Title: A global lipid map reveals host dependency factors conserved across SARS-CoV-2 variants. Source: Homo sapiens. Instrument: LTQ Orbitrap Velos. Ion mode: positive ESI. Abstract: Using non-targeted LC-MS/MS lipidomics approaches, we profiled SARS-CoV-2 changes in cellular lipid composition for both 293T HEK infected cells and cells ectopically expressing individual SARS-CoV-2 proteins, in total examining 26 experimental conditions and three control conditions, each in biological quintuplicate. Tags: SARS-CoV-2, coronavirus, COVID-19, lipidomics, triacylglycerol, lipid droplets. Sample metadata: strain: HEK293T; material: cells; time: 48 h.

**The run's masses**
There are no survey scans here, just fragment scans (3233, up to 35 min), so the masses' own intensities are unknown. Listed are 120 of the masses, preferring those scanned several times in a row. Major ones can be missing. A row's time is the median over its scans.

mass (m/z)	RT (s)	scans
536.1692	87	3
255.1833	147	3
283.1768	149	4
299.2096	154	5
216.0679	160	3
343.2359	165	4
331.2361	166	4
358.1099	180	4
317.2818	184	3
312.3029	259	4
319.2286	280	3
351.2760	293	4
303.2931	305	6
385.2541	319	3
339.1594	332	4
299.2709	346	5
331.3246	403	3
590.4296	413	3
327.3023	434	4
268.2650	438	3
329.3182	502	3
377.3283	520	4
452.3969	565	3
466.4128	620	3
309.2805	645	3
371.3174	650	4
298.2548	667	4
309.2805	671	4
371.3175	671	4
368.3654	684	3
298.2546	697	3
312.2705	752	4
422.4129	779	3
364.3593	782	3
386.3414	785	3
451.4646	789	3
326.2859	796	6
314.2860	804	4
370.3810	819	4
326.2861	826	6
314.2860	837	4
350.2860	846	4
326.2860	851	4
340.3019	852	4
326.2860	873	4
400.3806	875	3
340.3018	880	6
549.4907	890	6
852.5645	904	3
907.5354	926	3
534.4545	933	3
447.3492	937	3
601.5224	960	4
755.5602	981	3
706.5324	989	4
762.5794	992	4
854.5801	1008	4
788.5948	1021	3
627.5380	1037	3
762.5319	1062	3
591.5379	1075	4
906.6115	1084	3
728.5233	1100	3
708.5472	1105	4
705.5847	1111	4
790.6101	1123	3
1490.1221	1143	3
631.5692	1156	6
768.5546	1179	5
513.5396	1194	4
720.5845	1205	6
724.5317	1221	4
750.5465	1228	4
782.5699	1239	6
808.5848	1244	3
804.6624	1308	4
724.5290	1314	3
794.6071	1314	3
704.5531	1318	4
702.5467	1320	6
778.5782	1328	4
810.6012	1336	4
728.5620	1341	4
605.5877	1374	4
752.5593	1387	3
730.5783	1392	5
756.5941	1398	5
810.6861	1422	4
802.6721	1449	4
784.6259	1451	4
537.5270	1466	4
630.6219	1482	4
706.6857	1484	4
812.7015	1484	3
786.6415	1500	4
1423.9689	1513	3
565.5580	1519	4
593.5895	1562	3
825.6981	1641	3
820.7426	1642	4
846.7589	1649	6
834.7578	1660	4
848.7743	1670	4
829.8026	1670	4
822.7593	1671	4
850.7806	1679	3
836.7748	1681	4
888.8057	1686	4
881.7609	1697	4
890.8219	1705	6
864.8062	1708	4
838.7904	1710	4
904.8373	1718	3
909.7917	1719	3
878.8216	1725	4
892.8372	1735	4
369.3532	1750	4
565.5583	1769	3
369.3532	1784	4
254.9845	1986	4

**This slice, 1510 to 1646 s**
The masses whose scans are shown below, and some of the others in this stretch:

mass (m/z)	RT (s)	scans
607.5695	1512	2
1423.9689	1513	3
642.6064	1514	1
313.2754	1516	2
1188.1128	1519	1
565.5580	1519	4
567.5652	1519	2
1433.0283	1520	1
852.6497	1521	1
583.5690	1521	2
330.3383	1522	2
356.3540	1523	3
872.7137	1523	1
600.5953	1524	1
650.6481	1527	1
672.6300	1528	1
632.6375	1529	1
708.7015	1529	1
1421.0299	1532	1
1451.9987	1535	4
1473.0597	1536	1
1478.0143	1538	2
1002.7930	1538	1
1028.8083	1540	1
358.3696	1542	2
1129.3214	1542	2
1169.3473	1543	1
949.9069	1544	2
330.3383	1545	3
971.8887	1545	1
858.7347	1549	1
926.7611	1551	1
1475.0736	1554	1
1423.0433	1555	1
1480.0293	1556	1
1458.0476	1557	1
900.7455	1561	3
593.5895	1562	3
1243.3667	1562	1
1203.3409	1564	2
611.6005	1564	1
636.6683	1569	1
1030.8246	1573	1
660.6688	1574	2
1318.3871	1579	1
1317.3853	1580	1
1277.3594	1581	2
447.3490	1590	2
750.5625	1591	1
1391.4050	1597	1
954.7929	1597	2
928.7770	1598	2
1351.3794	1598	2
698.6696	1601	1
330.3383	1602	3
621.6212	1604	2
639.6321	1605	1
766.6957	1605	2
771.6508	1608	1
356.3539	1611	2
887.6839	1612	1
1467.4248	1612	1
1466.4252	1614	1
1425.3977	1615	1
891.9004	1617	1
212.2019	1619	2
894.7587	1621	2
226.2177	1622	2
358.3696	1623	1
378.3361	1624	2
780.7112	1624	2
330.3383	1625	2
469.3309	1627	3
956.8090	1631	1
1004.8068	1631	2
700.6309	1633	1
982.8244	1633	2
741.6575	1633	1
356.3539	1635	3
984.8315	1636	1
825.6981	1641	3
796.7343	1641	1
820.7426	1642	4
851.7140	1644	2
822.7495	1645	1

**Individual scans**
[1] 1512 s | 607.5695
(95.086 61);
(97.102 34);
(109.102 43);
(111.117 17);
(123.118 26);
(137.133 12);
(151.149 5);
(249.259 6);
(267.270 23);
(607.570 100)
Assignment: The ion is C39H75O4+. Class: Glycerolipids.
Peaks:
95.086 C7H11+
97.102 C7H13+
109.102 C8H13+
111.117 C8H15+
123.118 C9H15+
137.133 C10H17+
151.149 C11H19+
249.259 C18H33+
267.270 C18H35O+
607.570 C39H75O4+ (precursor)

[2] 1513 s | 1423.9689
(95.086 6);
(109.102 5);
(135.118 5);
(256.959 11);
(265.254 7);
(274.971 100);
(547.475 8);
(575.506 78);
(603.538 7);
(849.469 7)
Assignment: Tentatively the lipid CL 68:4 (C77H142O17P2, [M+Na]+).
Peaks:
95.086 C7H11+
109.102 C8H13+
135.118 C10H15+
256.959 C3H8NaO8P2+
265.254 C18H33O+
274.971 C3H10NaO9P2+

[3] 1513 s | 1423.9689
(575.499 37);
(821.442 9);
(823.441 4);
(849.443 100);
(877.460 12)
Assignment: Tentative composition C77H142NaO17P2+. A better scan would help confirm this. Much of the strong signal is not assigned to this ion.

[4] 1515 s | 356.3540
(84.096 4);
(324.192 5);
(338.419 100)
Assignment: The ion is C22H46NO2+. Much of the strong signal is not assigned to this ion.

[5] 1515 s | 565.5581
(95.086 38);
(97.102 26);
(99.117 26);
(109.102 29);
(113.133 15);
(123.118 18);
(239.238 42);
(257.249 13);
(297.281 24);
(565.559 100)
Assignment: Candidate ion formulas, none certain: C37H73O3+ 0.83. Top candidate: [M+H]+ of C37H72O3. Under C37H73O3+: peaks explained: 297.281 C19H37O2+, 257.249 C16H33O2+, 239.238 C16H31O+, 123.118 C9H15+, 113.133 C8H17+, 109.102 C8H13+, 99.117 C7H15+, 97.102 C7H13+, 95.086 C7H11+. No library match.

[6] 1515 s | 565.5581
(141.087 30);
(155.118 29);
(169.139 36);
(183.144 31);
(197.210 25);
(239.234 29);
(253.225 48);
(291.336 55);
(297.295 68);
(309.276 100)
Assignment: Tentative composition C37H73O3+. This ion alone may not settle the call. Much of the strong signal is not assigned to this ion.

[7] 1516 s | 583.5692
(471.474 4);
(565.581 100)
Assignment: Tentative composition C37H75O4+. A better scan would help confirm this. Much of the strong signal is not assigned to this ion.

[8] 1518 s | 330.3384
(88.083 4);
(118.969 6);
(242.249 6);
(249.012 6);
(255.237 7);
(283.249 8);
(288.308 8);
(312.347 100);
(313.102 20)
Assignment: The ion is C20H44NO2+. Much of the strong signal is not assigned to this ion.

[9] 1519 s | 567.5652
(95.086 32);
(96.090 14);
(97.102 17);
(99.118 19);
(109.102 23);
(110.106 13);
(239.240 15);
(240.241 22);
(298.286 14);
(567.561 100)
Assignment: Small ions: 109.102 C8H13+, 99.118 C7H15+, 97.102 C7H13+, 95.086 C7H11+. No confident formula. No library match.

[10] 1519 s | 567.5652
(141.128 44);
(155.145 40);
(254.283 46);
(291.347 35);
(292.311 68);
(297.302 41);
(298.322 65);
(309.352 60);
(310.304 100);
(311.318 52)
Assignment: Small ions: 155.145 C10H19O+, 141.128 C9H17O+. No confident formula. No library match.

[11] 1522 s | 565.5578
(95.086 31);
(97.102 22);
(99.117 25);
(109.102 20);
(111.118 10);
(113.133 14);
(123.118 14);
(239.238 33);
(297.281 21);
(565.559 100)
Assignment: Candidate ion formulas, none certain: C37H73O3+ 0.87. Top candidate: [M+H]+ of C37H72O3. Under C37H73O3+: assigned product ions: 297.281 C19H37O2+, 239.238 C16H31O+, 123.118 C9H15+, 113.133 C8H17+, 111.118 C8H15+, 109.102 C8H13+, 99.117 C7H15+, 97.102 C7H13+, 95.086 C7H11+. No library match.

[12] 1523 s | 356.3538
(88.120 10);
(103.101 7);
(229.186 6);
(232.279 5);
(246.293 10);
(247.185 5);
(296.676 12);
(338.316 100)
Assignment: Tentative composition C22H46NO2+.

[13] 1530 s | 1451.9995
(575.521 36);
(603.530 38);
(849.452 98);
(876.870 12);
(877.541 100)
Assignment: Tentative composition C79H146NaO17P2+. A better scan would help confirm this. Much of the strong signal is not assigned to this ion.

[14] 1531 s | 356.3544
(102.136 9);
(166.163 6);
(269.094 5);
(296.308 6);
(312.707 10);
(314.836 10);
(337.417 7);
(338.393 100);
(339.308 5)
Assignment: Tentative composition C22H46NO2+. Much of the strong signal is not assigned to this ion.

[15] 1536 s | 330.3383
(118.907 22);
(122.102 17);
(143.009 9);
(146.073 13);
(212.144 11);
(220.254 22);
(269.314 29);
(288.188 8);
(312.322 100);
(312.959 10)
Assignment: The ion is C20H44NO2+. A better scan would help confirm this. Much of the strong signal is not assigned to this ion.

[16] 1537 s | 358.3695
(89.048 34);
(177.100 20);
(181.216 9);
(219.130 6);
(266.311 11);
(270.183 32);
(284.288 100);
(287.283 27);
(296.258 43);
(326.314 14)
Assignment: The ion is C22H48NO2+.

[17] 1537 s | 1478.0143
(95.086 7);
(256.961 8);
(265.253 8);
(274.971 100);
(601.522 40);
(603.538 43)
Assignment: Tentatively the lipid CL 72:5 (C81H148O17P2, [M+Na]+).
Peaks:
95.086 C7H11+
256.961 C3H8NaO8P2+
274.971 C3H10NaO9P2+

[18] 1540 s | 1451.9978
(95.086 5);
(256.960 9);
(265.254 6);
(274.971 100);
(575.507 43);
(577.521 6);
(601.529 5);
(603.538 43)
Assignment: Ion C79H146NaO17P2+, likely [M+Na]+ of C79H146O17P2; structure open. Class: Glycerophospholipids.
Peaks:
95.086 C7H11+
256.960 C3H8NaO8P2+
265.254 C18H33O+
274.971 C3H10NaO9P2+

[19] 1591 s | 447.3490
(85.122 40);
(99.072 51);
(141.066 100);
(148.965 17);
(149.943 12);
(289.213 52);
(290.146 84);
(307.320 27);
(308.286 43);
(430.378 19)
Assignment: Tentative composition C28H47O4+. Much of the strong signal is not assigned to this ion.

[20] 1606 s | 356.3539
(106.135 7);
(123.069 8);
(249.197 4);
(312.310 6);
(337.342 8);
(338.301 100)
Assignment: The ion is C22H46NO2+. Much of the strong signal is not assigned to this ion.

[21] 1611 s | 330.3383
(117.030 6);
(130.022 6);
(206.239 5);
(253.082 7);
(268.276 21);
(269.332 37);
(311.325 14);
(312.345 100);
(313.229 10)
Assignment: Tentative composition C20H44NO2+. Much of the strong signal is not assigned to this ion.

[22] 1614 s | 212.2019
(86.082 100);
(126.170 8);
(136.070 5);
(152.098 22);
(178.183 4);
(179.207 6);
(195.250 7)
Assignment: Tentative composition C13H26NO+. Much of the strong signal is not assigned to this ion.

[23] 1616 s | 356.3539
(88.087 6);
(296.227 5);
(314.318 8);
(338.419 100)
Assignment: The ion is C22H46NO2+. A better scan would help confirm this. Much of the strong signal is not assigned to this ion.

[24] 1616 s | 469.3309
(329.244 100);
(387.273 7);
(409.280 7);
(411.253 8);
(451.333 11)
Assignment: Tentative composition C28H46NaO4+. A better scan would help confirm this.

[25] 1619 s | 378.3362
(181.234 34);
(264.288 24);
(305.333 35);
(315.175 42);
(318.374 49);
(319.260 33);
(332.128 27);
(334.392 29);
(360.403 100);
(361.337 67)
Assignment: The ion is C22H45NNaO2+. This ion alone may not settle the call. Much of the strong signal is not assigned to this ion.

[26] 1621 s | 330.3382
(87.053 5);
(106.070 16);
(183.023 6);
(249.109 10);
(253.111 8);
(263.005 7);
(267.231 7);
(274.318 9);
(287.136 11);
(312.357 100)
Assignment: Tentative composition C20H44NO2+. Much of the strong signal is not assigned to this ion.

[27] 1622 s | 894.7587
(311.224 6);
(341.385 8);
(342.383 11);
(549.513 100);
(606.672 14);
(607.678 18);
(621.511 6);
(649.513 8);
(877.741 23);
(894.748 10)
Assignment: Tentative composition C57H100NO6+.
Peaks:
311.224 C18H31O4+
607.678 C42H87O+
621.511 C38H69O6+

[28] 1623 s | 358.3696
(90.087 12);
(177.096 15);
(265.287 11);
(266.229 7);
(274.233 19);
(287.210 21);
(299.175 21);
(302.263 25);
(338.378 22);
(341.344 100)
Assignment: The ion is C22H48NO2+.

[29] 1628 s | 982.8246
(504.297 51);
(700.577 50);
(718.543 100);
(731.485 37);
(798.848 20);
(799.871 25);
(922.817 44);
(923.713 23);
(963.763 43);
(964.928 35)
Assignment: The ion is C58H113NO8P+. This ion alone may not settle the call.

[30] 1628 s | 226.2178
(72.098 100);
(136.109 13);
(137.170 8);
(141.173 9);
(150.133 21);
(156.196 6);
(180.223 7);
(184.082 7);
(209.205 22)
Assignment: Tentative composition C14H28NO+. A better scan would help confirm this. Much of the strong signal is not assigned to this ion.

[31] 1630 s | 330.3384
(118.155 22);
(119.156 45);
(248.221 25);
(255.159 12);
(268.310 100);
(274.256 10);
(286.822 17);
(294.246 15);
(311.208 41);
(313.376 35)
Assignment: The ion is C20H44NO2+. Much of the strong signal is not assigned to this ion.

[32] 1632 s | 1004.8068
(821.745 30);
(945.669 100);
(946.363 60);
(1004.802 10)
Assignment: The ion is C58H112NNaO8P+. A better scan would help confirm this. Much of the strong signal is not assigned to this ion.

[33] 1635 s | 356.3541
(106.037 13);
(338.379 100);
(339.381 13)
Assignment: The ion is C22H46NO2+. Much of the strong signal is not assigned to this ion.

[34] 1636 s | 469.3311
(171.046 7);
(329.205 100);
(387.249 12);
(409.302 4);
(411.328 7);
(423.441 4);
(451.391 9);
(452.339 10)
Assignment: Tentative composition C28H46NaO4+. A better scan would help confirm this. Much of the strong signal is not assigned to this ion.

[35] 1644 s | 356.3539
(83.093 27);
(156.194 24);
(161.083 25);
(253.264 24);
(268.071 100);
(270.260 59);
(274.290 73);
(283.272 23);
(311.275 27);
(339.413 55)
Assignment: The ion is C22H46NO2+.

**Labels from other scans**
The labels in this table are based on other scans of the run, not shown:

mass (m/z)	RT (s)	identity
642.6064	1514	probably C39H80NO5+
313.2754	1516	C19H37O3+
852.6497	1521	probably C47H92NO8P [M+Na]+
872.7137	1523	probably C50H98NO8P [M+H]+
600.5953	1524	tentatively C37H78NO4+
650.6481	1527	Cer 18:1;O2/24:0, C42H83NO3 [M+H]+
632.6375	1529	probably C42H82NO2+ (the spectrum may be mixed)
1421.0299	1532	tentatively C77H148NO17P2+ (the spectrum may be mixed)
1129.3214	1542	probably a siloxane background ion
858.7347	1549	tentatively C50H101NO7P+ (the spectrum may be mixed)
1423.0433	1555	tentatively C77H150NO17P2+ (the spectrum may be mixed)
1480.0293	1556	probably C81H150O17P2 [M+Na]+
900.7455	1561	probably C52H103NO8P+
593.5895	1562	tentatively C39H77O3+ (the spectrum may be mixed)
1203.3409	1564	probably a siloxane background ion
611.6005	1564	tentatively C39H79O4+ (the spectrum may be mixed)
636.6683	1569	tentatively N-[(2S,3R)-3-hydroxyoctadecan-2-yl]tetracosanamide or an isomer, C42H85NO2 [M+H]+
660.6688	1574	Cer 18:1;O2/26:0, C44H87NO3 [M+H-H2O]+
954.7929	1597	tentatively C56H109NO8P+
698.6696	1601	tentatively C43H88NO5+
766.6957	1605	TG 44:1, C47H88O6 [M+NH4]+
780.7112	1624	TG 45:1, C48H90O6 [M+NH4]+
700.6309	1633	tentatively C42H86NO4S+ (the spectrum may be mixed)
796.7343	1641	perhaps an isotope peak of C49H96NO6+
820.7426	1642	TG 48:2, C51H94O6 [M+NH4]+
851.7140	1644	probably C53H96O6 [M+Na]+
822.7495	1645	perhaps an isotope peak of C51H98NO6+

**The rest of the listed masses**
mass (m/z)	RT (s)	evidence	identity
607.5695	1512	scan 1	C39H75O4+
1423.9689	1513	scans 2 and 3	tentatively CL 68:4, C77H142O17P2 [M+Na]+
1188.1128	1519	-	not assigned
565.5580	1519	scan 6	tentatively C37H73O3+ (the spectrum may be mixed)
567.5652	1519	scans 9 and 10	not assigned
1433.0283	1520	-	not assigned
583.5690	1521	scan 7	tentatively C37H75O4+ (the spectrum may be mixed)
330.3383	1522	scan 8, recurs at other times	probably C20H44NO2+ (the spectrum may be mixed) (perhaps background, or a peak's tail)
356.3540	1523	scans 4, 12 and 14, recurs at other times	probably C22H46NO2+ (the spectrum may be mixed) (perhaps background, or a peak's tail)
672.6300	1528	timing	probably [M+Na]+ of the molecule that gives 650.6481 (Cer 18:1;O2/24:0)
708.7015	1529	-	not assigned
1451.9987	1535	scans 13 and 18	probably C79H146O17P2 [M+Na]+
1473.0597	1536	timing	probably [M+NH4]+ of the molecule that gives 1478.0143 (tentatively CL 72:5)
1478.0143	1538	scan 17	tentatively CL 72:5, C81H148O17P2 [M+Na]+
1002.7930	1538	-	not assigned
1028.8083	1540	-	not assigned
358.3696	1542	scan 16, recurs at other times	probably C22H48NO2+ (perhaps background, or a peak's tail)
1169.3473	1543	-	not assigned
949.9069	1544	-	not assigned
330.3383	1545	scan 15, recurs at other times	probably C20H44NO2+ (the spectrum may be mixed) (perhaps background, or a peak's tail)
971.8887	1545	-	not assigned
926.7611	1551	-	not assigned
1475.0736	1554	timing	probably [M+NH4]+ of the molecule that gives 1480.0293 (C81H150O17P2)
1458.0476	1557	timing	probably [M+H]+ of the molecule that gives 1480.0293 (C81H150O17P2)
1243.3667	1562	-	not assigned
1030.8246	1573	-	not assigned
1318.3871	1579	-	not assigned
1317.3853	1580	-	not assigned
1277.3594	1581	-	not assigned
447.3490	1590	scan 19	tentatively C28H47O4+ (the spectrum may be mixed)
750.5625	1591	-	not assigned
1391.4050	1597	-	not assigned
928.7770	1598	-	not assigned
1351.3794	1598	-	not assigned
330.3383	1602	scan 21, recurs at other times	tentatively C20H44NO2+ (the spectrum may be mixed) (perhaps background, or a peak's tail)
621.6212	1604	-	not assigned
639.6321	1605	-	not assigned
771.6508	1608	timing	probably [M+Na]+ of the molecule that gives 766.6957 (TG 44:1)
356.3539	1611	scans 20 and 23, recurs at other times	probably C22H46NO2+ (the spectrum may be mixed) (perhaps background, or a peak's tail)
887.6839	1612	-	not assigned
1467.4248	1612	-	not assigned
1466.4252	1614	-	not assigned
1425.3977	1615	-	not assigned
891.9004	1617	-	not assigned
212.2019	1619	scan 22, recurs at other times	tentatively C13H26NO+ (the spectrum may be mixed) (perhaps background, or a peak's tail)
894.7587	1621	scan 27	tentatively C57H100NO6+
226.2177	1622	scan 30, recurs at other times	tentatively C14H28NO+ (the spectrum may be mixed) (perhaps background, or a peak's tail)
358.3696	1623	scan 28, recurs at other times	probably C22H48NO2+ (perhaps background, or a peak's tail)
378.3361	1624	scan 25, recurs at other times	probably C22H45NNaO2+ (the spectrum may be mixed) (perhaps background, or a peak's tail)
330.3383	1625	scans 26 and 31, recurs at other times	tentatively C20H44NO2+ (the spectrum may be mixed) (perhaps background, or a peak's tail)
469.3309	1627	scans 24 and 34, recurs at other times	tentatively C28H46NaO4+ (perhaps background, or a peak's tail)
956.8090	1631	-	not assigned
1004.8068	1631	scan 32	probably C58H112NNaO8P+ (the spectrum may be mixed)
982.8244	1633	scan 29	probably C58H113NO8P+
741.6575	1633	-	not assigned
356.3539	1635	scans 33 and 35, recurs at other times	probably C22H46NO2+ (the spectrum may be mixed) (perhaps background, or a peak's tail)
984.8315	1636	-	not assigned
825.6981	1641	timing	probably [M+Na]+ of the molecule that gives 820.7426 (TG 48:2)

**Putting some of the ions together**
- At 1527 s, 2 masses probably come from one molecule, Cer 18:1;O2/24:0 (C42H83NO3): 650.6481 [M+H]+ and 672.6300 [M+Na]+.
- At 1538 s, 2 masses probably come from one molecule, tentatively CL 72:5 (C81H148O17P2): 1478.0143 [M+Na]+ and 1473.0597 [M+NH4]+.
- At 1556 s, 3 masses probably come from one molecule, C81H150O17P2: 1480.0293 [M+Na]+, 1458.0476 [M+H]+ and 1475.0736 [M+NH4]+.
- At 1605 s, 2 masses probably come from one molecule, TG 44:1 (C47H88O6): 766.6957 [M+NH4]+ and 771.6508 [M+Na]+.
- At 1642 s, 2 masses probably come from one molecule, TG 48:2 (C51H94O6): 820.7426 [M+NH4]+ and 825.6981 [M+Na]+.